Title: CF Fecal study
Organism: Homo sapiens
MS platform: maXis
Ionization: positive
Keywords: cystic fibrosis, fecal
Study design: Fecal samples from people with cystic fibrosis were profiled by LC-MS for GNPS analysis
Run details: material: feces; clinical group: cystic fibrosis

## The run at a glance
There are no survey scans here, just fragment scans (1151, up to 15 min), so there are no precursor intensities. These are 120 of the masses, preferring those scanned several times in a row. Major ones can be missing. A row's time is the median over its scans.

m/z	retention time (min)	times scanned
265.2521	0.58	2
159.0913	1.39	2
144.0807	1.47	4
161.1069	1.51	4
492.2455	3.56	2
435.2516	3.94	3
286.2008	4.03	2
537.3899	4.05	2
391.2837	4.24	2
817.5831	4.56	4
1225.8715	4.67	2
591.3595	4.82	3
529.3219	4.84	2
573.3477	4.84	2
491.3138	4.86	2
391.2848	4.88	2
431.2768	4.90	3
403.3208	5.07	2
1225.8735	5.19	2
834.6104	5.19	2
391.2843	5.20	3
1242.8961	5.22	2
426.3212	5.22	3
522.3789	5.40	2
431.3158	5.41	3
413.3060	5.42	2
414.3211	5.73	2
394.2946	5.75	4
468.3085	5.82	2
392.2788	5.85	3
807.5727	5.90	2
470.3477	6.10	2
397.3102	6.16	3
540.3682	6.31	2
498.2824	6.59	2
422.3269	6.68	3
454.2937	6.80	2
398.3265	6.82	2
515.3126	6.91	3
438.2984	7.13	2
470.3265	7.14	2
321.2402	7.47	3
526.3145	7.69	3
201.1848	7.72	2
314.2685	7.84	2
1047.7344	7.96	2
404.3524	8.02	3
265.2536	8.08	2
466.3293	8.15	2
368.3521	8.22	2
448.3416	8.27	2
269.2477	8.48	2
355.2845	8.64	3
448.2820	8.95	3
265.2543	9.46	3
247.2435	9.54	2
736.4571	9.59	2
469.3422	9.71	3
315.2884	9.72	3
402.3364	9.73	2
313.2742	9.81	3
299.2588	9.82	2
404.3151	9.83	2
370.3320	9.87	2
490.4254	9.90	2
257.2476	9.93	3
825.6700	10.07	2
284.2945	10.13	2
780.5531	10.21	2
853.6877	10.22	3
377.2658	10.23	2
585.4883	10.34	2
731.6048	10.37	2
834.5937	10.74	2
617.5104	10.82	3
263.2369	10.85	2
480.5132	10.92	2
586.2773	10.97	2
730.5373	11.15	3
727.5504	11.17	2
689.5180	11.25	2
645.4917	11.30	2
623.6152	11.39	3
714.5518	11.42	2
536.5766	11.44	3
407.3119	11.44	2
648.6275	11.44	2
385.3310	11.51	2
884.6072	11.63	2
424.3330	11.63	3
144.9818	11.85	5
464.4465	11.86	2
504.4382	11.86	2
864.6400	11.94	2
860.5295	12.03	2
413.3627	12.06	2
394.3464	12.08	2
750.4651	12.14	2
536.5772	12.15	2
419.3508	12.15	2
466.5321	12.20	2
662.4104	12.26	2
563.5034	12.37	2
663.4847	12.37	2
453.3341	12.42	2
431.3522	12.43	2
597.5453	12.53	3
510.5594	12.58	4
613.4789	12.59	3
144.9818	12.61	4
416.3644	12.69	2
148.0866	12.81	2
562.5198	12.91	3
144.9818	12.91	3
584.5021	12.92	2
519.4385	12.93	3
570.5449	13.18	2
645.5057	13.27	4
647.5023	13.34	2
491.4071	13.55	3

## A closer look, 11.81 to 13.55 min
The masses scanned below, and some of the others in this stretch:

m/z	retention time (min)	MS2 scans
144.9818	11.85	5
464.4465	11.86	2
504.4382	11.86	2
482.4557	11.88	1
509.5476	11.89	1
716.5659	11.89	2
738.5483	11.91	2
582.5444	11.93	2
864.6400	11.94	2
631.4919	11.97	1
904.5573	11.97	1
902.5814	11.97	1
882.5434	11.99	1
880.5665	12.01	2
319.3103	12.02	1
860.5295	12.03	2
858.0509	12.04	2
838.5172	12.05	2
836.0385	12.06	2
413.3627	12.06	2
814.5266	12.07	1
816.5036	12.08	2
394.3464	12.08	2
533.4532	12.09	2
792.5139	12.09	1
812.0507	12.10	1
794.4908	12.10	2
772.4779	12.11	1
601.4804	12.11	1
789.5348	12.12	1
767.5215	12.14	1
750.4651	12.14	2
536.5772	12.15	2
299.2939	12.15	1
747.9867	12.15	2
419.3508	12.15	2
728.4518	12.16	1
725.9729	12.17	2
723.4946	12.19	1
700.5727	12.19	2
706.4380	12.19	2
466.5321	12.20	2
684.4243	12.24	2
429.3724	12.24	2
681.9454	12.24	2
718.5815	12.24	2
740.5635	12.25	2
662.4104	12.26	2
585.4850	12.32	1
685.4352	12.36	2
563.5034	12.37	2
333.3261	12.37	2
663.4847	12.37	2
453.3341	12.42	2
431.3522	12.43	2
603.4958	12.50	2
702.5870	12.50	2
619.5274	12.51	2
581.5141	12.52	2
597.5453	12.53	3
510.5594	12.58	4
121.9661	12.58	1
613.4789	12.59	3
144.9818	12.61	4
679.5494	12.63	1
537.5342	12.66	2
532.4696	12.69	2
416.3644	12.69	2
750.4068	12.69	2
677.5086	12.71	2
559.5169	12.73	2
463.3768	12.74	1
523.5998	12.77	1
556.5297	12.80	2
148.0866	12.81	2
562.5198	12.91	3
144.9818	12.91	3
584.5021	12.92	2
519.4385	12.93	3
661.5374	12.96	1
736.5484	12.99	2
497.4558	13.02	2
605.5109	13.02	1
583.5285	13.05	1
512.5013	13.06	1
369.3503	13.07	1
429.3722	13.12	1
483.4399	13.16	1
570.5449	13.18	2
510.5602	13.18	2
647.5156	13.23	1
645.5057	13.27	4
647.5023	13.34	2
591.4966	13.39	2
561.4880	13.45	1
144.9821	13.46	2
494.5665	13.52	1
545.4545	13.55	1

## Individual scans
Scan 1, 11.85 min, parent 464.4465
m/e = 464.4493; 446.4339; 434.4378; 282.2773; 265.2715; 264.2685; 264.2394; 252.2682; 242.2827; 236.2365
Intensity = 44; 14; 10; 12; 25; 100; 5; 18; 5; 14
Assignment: Ion formula C30H58NO2+; adduct and structure open. Class: Sphingolipids.
Peak formulas, by exact mass:
m/z 236.2365 C16H30N+
m/z 242.2827 C16H36N+
m/z 252.2682 C17H34N+
m/z 264.2685 C18H34N+
m/z 282.2773 C18H36NO+
m/z 446.4339 C30H56NO+ loss of H2O
m/z 464.4493 precursor

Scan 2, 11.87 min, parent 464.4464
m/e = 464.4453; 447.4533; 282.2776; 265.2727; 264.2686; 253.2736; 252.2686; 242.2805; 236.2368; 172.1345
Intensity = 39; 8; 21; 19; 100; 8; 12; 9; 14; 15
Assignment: Ion formula C30H58NO2+; adduct and structure open. Class: Sphingolipids. This scan alone may not settle the call.
Peak formulas, by exact mass:
m/z 236.2368 C16H30N+
m/z 252.2686 C17H34N+
m/z 264.2686 C18H34N+
m/z 282.2776 C18H36NO+
m/z 464.4453 precursor

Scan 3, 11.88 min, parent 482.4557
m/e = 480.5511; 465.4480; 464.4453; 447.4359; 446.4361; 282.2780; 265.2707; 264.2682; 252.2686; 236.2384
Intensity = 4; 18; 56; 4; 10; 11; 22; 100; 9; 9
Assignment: Lipid: Cer 18:1;O2/12:0 (C30H59NO3, [M+H]+). Double-bond positions are not determined.
Peak formulas, by exact mass:
m/z 252.2686 C17H34N+
m/z 264.2682 C18H34N+
m/z 282.2780 C18H36NO+
m/z 446.4361 C30H56NO+ loss of 2 H2O
m/z 464.4453 C30H58NO2+ loss of H2O

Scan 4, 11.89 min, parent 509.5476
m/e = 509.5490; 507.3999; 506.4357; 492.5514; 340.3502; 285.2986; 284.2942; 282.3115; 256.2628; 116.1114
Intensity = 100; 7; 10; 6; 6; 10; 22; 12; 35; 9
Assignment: Ion formula C34H70NO+; adduct and structure open. The selected precursor is its M+1 isotope peak.

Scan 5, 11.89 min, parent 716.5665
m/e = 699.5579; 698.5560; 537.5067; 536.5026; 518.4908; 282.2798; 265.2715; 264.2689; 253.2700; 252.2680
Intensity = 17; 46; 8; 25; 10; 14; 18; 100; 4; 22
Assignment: Likely formula C40H77NO9 ([M+H]+, ion C40H78NO9+). Class: Sphingolipids.
Peak formulas, by exact mass:
m/z 252.2680 C17H34N+
m/z 264.2689 C18H34N+
m/z 282.2798 C18H36NO+
m/z 518.4908 C34H64NO2+
m/z 536.5026 C34H66NO3+
m/z 698.5560 C40H76NO8+ loss of H2O

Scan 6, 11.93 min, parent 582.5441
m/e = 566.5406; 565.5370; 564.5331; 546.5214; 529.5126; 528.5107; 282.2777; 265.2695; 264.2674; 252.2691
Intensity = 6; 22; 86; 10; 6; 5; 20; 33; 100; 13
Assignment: Likely formula C36H71NO4 ([M+H]+, ion C36H72NO4+). Class: Sphingolipids.
Peak formulas, by exact mass:
m/z 252.2691 C17H34N+
m/z 264.2674 C18H34N+
m/z 282.2777 C18H36NO+
m/z 546.5214 C36H68NO2+ loss of 2 H2O
m/z 564.5331 C36H70NO3+ loss of H2O

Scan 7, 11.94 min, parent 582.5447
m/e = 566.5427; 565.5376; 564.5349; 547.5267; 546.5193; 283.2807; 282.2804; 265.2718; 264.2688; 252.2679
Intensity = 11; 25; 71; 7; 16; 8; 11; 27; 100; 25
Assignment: Ion formula C36H72NO4+; adduct and structure open. This ion alone may not settle the call.
Peak formulas, by exact mass:
m/z 252.2679 C17H34N+
m/z 264.2688 C18H34N+
m/z 564.5349 C36H70NO3+ loss of H2O

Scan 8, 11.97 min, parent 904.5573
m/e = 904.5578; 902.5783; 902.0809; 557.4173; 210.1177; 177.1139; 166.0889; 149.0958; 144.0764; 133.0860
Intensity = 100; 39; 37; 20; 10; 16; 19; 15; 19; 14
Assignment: By mass alone: 149.0958 C10H13O+, 144.0764 C5H10N3O2+, 133.0860 C6H13O3+. Commonly read as 133.0860 (polyethylene glycol unit), though other structures fit.

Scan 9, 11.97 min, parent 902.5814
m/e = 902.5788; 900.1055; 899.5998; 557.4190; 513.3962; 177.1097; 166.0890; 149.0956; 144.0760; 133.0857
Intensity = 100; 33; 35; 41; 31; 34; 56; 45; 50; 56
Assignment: By mass alone: 144.0760 C5H10N3O2+, 133.0857 C6H13O3+. Commonly read as 133.0857 (polyethylene glycol unit), though other structures fit.

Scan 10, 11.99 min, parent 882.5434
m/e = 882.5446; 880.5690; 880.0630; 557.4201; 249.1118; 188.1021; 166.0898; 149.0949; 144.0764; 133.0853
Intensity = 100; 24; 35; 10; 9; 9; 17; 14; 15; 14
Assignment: By mass alone: 144.0764 C5H10N3O2+.

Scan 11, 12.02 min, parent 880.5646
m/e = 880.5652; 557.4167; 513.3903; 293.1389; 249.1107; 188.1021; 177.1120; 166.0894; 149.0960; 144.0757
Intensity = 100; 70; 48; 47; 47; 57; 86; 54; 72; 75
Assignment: By mass alone: 149.0960 C10H13O+, 144.0757 C5H10N3O2+.

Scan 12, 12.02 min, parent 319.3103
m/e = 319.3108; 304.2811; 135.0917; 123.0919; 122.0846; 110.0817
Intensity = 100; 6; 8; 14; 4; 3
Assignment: Ion formula C21H39N2+; adduct and structure open.
Peak formulas, by exact mass:
m/z 122.0846 C7H10N2+•
m/z 123.0919 C7H11N2+
m/z 135.0917 C8H11N2+
m/z 319.3108 precursor
Possible structures for C21H39N2 [M]+ (probability):
N,N-dimethyl-1-tetradecylpyridin-1-ium-4-amine, CCCCCCCCCCCCCC[n+]1ccc(N(C)C)cc1, p=17%
other, p=83%

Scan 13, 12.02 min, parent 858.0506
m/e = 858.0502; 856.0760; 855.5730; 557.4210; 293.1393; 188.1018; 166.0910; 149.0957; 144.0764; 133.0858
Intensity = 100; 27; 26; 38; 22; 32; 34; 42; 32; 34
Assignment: By mass alone: 144.0764 C5H10N3O2+, 133.0858 C6H13O3+. Commonly read as 133.0858 (polyethylene glycol unit), though other structures fit.

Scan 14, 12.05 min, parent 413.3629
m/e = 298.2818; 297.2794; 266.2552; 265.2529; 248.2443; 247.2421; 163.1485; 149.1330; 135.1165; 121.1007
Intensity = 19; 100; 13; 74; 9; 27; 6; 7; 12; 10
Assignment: Likely formula C25H48O4 ([M+H]+, ion C25H49O4+). Class: Fatty Acyls.
Peak formulas, by exact mass:
m/z 121.1007 C9H13+
m/z 135.1165 C10H15+
m/z 149.1330 C11H17+
m/z 163.1485 C12H19+
m/z 265.2529 C18H33O+
m/z 297.2794 C19H37O2+
Possible structures for C25H48O4 [M+H]+ (probability):
CCCCCCC(CCCCCCCCCCC(=O)OC)OC(=O)CCCCC (in silico), p=5%
CCCCCCCCCC(CCCCCCCC(=O)OC)OC(=O)CCCCC (in silico), p=5%
CCCCCCCCCCC(CCCCCCC(=O)OC)OC(=O)CCCCC (in silico), p=3%
other, p=87%

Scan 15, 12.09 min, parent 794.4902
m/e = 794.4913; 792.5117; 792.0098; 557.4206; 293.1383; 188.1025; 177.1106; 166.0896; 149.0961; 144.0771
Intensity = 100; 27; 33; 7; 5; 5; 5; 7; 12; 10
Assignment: By mass alone: 149.0961 C10H13O+.

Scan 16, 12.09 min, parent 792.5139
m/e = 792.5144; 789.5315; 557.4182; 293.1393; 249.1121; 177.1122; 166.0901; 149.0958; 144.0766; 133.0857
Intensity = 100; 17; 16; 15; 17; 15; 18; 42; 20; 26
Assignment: By mass alone: 133.0857 C6H13O3+. Commonly read as 133.0857 (polyethylene glycol unit), though other structures fit.

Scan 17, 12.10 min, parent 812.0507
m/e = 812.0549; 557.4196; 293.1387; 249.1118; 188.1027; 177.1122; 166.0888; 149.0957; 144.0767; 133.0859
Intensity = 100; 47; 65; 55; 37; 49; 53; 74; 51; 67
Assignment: By mass alone: 133.0859 C6H13O3+. Commonly read as 133.0859 (polyethylene glycol unit), though other structures fit.

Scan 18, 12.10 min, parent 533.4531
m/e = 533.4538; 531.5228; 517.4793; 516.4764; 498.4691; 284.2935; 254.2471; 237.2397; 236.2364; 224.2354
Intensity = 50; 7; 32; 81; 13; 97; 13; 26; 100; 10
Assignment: Tentative composition C32H62NaO4+. This ion alone may not settle the call. Some main peaks are unassigned, so the spectrum may be mixed.

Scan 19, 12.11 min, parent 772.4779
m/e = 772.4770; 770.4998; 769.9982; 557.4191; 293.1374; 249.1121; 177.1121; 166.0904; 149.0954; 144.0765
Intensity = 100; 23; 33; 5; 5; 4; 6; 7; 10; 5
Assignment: By mass alone: 144.0765 C5H10N3O2+.

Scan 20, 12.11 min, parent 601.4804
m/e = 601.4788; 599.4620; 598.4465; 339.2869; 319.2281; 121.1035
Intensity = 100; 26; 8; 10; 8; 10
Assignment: Tentative composition C36H66NaO5+.

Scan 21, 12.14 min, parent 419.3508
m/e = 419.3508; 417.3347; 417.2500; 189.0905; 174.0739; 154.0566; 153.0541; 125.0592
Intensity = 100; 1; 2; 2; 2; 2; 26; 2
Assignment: Likely formula C27H46O3 ([M+H]+, ion C27H47O3+).
Peak formulas, by exact mass:
m/z 125.0592 C7H9O2+
m/z 153.0541 C8H9O3+
m/z 189.0905 C12H13O2+
m/z 419.3508 precursor
Possible structures for C27H46O3 [M+H]+ (probability):
CCCCCCCCCCCCCCCCCCCCC1=CC(=O)C=C(OC)C1=O (in silico), p=8%
COc1c(O)cc(O)cc1CCC(C)CCCC(C)CCCC(C)CCC=C(C)C, p=4%
other, p=88%

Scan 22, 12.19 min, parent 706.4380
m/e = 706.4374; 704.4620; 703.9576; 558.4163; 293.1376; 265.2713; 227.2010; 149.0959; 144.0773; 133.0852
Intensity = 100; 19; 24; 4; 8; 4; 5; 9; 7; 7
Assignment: By mass alone: 149.0959 C10H13O+.

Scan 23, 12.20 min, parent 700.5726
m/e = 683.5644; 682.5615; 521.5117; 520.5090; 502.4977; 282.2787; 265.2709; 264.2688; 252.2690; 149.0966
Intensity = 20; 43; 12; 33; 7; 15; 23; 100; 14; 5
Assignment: Lipid: HexCer 18:1;O2/16:0 (C40H77NO8, [M+H]+).
Peak formulas, by exact mass:
m/z 149.0966 C10H13O+
m/z 252.2690 C17H34N+
m/z 264.2688 C18H34N+
m/z 282.2787 C18H36NO+
m/z 502.4977 C34H64NO+
m/z 520.5090 C34H66NO2+
m/z 682.5615 C40H76NO7+ loss of H2O

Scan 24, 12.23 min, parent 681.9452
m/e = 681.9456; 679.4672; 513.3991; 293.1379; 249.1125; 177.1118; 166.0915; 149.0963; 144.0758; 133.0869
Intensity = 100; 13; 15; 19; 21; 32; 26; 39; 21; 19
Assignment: By mass alone: 149.0963 C10H13O+, 144.0758 C5H10N3O2+.

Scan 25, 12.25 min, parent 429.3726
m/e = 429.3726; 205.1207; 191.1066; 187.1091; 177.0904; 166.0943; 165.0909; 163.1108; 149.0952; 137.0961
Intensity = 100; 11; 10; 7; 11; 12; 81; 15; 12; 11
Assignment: Ion formula C29H49O2+; adduct and structure open. Class: Prenol lipids.
Peak formulas, by exact mass:
m/z 137.0961 C9H13O+
m/z 149.0952 C10H13O+
m/z 163.1108 C11H15O+
m/z 165.0909 C10H13O2+
m/z 177.0904 C11H13O2+
m/z 191.1066 C12H15O2+
m/z 429.3726 precursor
Possible structures for C29H48O2 [M+H]+ (probability):
Cc1c(C)c2c(c(C)c1O)CCC(C)(C=CCC(C)CCCC(C)CCCC(C)C)O2, p=26%
other, p=74%

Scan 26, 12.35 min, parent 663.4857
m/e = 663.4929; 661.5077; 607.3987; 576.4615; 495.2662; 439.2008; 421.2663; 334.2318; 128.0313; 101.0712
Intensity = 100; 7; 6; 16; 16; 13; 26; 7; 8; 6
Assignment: By mass alone: 101.0712 C4H9N2O+.

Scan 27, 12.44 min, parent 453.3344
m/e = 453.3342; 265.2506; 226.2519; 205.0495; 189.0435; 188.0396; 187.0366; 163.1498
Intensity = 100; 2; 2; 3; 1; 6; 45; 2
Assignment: Tentative composition C28H46NaO3+.
Peak formulas, by exact mass:
m/z 187.0366 C9H8NaO3+
m/z 453.3342 precursor
Possible structures for C28H46O3 [M+Na]+ (probability):
Cc1c(O)cc2c(c1C=O)OC(C)(CCCC(C)CCCC(C)CCCC(C)C)CC2, p=11%
Cc1cc(O)c(C=O)c2c1OC(C)(CCCC(C)CCCC(C)CCCC(C)C)CC2, p=10%
CC(=O)c1c(O)ccc2c1OC(C)(CCCC(C)CCCC(C)CCCC(C)C)CC2, p=6%
CC(=O)c1cc2c(cc1O)OC(C)(CCCC(C)CCCC(C)CCCC(C)C)CC2, p=4%
other, p=69%

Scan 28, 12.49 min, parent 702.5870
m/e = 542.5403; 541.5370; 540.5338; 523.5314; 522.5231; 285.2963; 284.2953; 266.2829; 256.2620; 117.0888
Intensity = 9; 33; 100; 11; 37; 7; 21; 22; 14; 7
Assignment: A weak lead: HexCer 34:0;O2, C40H79NO8, [M+H]+.
Peak formulas, by exact mass:
m/z 256.2620 C16H34NO+
m/z 266.2829 C18H36N+
m/z 284.2953 C18H38NO+
m/z 522.5231 C34H68NO2+
m/z 540.5338 C34H70NO3+

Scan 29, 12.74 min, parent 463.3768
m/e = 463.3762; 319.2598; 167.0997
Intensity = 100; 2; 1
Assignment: Likely formula C27H52O4 ([M+Na]+, ion C27H52NaO4+). Class: Fatty Acyls. This ion alone may not settle the call.
Peak formulas, by exact mass:
m/z 319.2598 C19H36NaO2+
m/z 463.3762 precursor

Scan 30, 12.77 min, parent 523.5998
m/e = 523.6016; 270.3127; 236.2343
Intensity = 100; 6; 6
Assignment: Tentative composition C36H76N+. The selected precursor is its M+1 isotope peak.

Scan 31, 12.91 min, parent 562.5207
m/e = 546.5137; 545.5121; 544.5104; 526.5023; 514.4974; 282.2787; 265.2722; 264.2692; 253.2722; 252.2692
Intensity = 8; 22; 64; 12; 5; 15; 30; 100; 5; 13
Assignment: Lipid: Cer 18:1;O2/18:2 (C36H67NO3, [M+H]+). Double-bond positions are not determined.
Peak formulas, by exact mass:
m/z 252.2692 C17H34N+
m/z 264.2692 C18H34N+
m/z 282.2787 C18H36NO+
m/z 514.4974 C35H64NO+ loss of CH4O2
m/z 544.5104 C36H66NO2+ loss of H2O

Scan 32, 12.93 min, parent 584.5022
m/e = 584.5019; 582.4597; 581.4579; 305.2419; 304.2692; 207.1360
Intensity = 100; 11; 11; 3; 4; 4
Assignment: Comes out with scan 31, and together they fit one molecule, C36H67NO3, as [M+H]+ there and [M+Na]+ here. That would make the ion C36H67NNaO3+.

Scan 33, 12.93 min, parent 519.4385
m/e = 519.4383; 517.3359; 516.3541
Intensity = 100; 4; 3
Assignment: Ion formula C31H60NaO4+; adduct and structure open. This ion alone may not settle the call.

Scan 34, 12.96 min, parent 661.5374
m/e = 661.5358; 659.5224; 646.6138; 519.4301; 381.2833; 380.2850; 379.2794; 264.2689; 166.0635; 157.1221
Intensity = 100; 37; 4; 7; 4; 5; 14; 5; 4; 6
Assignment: Tentative composition C36H73N2O8+.

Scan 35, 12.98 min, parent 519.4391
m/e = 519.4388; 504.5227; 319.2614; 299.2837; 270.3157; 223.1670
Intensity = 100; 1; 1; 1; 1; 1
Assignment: Likely formula C31H60O4 ([M+Na]+, ion C31H60NaO4+). Class: Fatty Acyls. This ion alone may not settle the call.
Peak formulas, by exact mass:
m/z 223.1670 C12H24NaO2+
m/z 319.2614 C19H36NaO2+
m/z 519.4388 precursor

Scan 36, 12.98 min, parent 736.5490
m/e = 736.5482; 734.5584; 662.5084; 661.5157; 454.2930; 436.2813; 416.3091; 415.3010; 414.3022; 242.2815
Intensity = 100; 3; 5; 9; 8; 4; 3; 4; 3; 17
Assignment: Tentative composition C44H75NNaO6+. This scan alone may not settle the call.

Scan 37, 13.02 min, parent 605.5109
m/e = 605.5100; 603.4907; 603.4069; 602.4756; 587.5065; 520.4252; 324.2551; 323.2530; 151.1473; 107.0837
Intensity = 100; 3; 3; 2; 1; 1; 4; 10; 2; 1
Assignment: Ion formula C36H70NaO5+; adduct and structure open. This ion alone may not settle the call.

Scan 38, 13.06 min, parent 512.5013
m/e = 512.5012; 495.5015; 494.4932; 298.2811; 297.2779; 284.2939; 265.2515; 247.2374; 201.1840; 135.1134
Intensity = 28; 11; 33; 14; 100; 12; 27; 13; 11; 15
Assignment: Likely formula C32H65NO3 ([M+H]+, ion C32H66NO3+). This scan alone may not settle the call.
Peak formulas, by exact mass:
m/z 201.1840 C12H25O2+
m/z 265.2515 C18H33O+
m/z 284.2939 C18H38NO+
m/z 297.2779 C19H37O2+
m/z 494.4932 C32H64NO2+ loss of H2O
m/z 512.5012 precursor

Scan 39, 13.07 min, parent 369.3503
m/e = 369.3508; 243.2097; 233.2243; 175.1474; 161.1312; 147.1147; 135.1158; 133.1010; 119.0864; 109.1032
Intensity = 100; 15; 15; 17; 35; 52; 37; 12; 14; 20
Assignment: Ion formula C27H45+; adduct and structure open. This scan alone may not settle the call.

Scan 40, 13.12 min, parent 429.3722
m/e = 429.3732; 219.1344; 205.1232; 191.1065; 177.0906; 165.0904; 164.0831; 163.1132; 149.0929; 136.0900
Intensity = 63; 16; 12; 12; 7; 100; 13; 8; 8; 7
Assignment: Ion formula C29H49O2+; adduct and structure open. This scan alone may not settle the call.
Peak formulas, by exact mass:
m/z 164.0831 C10H12O2+•
m/z 165.0904 C10H13O2+
m/z 177.0906 C11H13O2+
m/z 191.1065 C12H15O2+
m/z 429.3732 precursor

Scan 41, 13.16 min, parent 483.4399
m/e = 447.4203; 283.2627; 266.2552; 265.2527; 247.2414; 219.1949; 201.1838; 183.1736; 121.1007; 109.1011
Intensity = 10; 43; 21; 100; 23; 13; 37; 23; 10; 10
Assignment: [M+H]+ of C30H58O4; a weak lead is 12-dodecanoyloxyoctadecanoic acid, CCCCCCCCCCCC(=O)OC(CCCCCC)CCCCCCCCCCC(=O)O or something close to it. Class: Fatty Acyls.
Peak formulas, by exact mass:
m/z 109.1011 C8H13+
m/z 121.1007 C9H13+
m/z 183.1736 C12H23O+
m/z 201.1838 C12H25O2+
m/z 219.1949 C12H27O3+
m/z 247.2414 C18H31+
m/z 265.2527 C18H33O+
m/z 283.2627 C18H35O2+
m/z 447.4203 C30H55O2+ loss of 2 H2O
Possible structures for C30H58O4 [M+H]+ (probability):
FAHFA 30:0, CCCCCCCCCCCC(=O)OC(CCCCCCCCC)CCCCCCCC(=O)O, p=10%
12-dodecanoyloxyoctadecanoic acid, CCCCCCCCCCCC(=O)OC(CCCCCC)CCCCCCCCCCC(=O)O, p=10%
10-dodecanoyloxyoctadecanoic acid, CCCCCCCCCCCC(=O)OC(CCCCCCCC)CCCCCCCCC(=O)O, p=4%
other, p=76%

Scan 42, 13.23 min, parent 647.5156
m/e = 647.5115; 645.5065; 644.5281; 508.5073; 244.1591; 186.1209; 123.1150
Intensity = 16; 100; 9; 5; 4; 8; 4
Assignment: Reads as inorganic or metal-containing ion.

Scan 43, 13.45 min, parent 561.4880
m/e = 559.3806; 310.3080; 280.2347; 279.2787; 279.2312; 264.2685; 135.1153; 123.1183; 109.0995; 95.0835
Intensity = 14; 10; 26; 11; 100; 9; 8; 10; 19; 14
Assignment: Ion formula C36H65O4+; adduct and structure open. This scan alone may not settle the call.
Peak formulas, by exact mass:
m/z 279.2312 C18H31O2+

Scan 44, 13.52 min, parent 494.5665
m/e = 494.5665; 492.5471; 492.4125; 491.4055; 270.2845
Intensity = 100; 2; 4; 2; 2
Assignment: Tentative composition C34H72N+.

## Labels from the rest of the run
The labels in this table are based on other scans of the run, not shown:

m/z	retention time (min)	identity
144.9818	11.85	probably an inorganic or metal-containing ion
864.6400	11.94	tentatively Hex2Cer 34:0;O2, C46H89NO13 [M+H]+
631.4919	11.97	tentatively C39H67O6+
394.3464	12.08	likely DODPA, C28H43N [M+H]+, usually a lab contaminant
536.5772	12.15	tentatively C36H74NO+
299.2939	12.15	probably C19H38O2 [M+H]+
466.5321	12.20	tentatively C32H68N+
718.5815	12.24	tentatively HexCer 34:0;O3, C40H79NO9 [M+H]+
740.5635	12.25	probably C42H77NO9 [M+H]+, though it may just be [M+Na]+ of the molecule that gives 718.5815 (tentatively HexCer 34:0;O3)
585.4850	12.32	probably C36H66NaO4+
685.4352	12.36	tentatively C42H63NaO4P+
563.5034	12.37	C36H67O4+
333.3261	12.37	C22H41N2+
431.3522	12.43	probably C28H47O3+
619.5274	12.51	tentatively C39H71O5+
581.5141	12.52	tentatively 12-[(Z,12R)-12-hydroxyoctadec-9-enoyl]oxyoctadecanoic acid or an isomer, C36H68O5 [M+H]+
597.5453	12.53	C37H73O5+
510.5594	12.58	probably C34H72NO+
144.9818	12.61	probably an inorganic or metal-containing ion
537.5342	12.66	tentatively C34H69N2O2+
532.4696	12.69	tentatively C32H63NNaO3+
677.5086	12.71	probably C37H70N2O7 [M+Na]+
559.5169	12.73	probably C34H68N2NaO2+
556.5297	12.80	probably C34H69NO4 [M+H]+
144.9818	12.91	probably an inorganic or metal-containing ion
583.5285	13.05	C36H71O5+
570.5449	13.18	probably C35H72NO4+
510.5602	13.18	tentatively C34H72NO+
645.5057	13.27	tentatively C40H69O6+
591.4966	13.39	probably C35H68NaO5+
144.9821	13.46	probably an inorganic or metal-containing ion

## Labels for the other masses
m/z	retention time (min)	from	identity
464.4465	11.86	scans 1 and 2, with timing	probably [M+H-H2O]+ of the molecule that gives 482.4557 (Cer 18:1;O2/12:0)
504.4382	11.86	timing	probably [M+Na]+ of the molecule that gives 482.4557 (Cer 18:1;O2/12:0)
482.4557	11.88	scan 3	Cer 18:1;O2/12:0, C30H59NO3 [M+H]+
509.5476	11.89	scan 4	perhaps an isotope peak of C34H70NO+
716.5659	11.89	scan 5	probably C40H77NO9 [M+H]+
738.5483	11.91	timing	probably [M+Na]+ of the molecule that gives 716.5659 (C40H77NO9)
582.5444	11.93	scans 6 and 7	probably C36H71NO4 [M+H]+
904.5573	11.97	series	probably an ethoxylated polymer, in a series with steps of C2H4O
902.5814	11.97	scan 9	unassigned
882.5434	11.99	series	probably an ethoxylated polymer, in a series with steps of C2H4O
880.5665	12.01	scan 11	unassigned
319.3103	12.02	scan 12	C21H39N2+
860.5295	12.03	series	probably an ethoxylated polymer, in a series with steps of C2H4O
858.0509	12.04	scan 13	unassigned
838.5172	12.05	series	probably an ethoxylated polymer, in a series with steps of C2H4O
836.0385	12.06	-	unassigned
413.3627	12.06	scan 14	probably C25H48O4 [M+H]+
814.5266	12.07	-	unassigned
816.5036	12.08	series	probably an ethoxylated polymer, in a series with steps of C2H4O
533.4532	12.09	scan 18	tentatively C32H62NaO4+ (the spectrum may be mixed)
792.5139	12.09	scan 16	unassigned
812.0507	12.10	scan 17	unassigned
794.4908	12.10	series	probably an ethoxylated polymer, in a series with steps of C2H4O
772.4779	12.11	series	probably an ethoxylated polymer, in a series with steps of C2H4O
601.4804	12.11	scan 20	tentatively C36H66NaO5+
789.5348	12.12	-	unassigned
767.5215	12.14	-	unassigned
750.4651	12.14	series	probably an ethoxylated polymer, in a series with steps of C2H4O
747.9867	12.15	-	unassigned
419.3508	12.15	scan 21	probably C27H46O3 [M+H]+
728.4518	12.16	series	probably an ethoxylated polymer, in a series with steps of C2H4O
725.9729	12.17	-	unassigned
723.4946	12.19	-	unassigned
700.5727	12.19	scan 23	HexCer 18:1;O2/16:0, C40H77NO8 [M+H]+
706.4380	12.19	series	probably an ethoxylated polymer, in a series with steps of C2H4O
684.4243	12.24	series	probably an ethoxylated polymer, in a series with steps of C2H4O
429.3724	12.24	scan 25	C29H49O2+
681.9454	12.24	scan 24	unassigned
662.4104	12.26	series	probably an ethoxylated polymer, in a series with steps of C2H4O
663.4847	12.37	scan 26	unassigned
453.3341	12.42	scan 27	tentatively C28H46NaO3+
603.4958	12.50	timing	probably [M+Na]+ of the molecule that gives 581.5141 (C36H68O5)
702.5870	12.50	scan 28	tentatively HexCer 34:0;O2, C40H79NO8 [M+H]+
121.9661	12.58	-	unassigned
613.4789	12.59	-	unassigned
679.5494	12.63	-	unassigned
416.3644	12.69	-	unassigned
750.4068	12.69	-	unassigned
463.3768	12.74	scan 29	probably C27H52O4 [M+Na]+
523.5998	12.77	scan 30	perhaps an isotope peak of C36H76N+
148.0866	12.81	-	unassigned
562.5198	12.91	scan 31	Cer 18:1;O2/18:2, C36H67NO3 [M+H]+
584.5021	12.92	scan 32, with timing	probably [M+Na]+ of the molecule that gives 562.5198 (Cer 18:1;O2/18:2)
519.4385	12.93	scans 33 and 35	probably C31H60O4 [M+Na]+
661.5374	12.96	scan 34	tentatively C36H73N2O8+
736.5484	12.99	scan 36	tentatively C44H75NNaO6+
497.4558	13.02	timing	probably [M+H]+ of the molecule that gives 519.4385 (C31H60O4)
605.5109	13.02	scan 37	probably C36H70NaO5+
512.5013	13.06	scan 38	probably C32H65NO3 [M+H]+
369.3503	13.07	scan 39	probably C27H45+
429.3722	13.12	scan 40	probably C29H49O2+
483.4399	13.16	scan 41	tentatively 12-dodecanoyloxyoctadecanoic acid or an isomer, C30H58O4 [M+H]+
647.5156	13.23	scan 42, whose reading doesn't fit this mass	unassigned
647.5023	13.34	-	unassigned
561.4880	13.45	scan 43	probably C36H65O4+
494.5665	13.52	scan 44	tentatively C34H72N+
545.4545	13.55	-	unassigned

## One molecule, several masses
- At 11.88 min, 3 masses probably come from one molecule, Cer 18:1;O2/12:0 (C30H59NO3): 482.4557 [M+H]+, 504.4382 [M+Na]+ and 464.4465 [M+H-H2O]+.
- At 11.89 min, 2 masses probably come from one molecule, C40H77NO9: 716.5659 [M+H]+ and 738.5483 [M+Na]+.
- At 12.52 min, 2 masses probably come from one molecule, tentatively 12-[(Z,12R)-12-hydroxyoctadec-9-enoyl]oxyoctadecanoic acid or an isomer (C36H68O5): 581.5141 [M+H]+ and 603.4958 [M+Na]+.
- At 12.91 min, 2 masses probably come from one molecule, Cer 18:1;O2/18:2 (C36H67NO3): 562.5198 [M+H]+ and 584.5021 [M+Na]+.
- At 12.93 min, 2 masses probably come from one molecule, C31H60O4: 519.4385 [M+Na]+ and 497.4558 [M+H]+.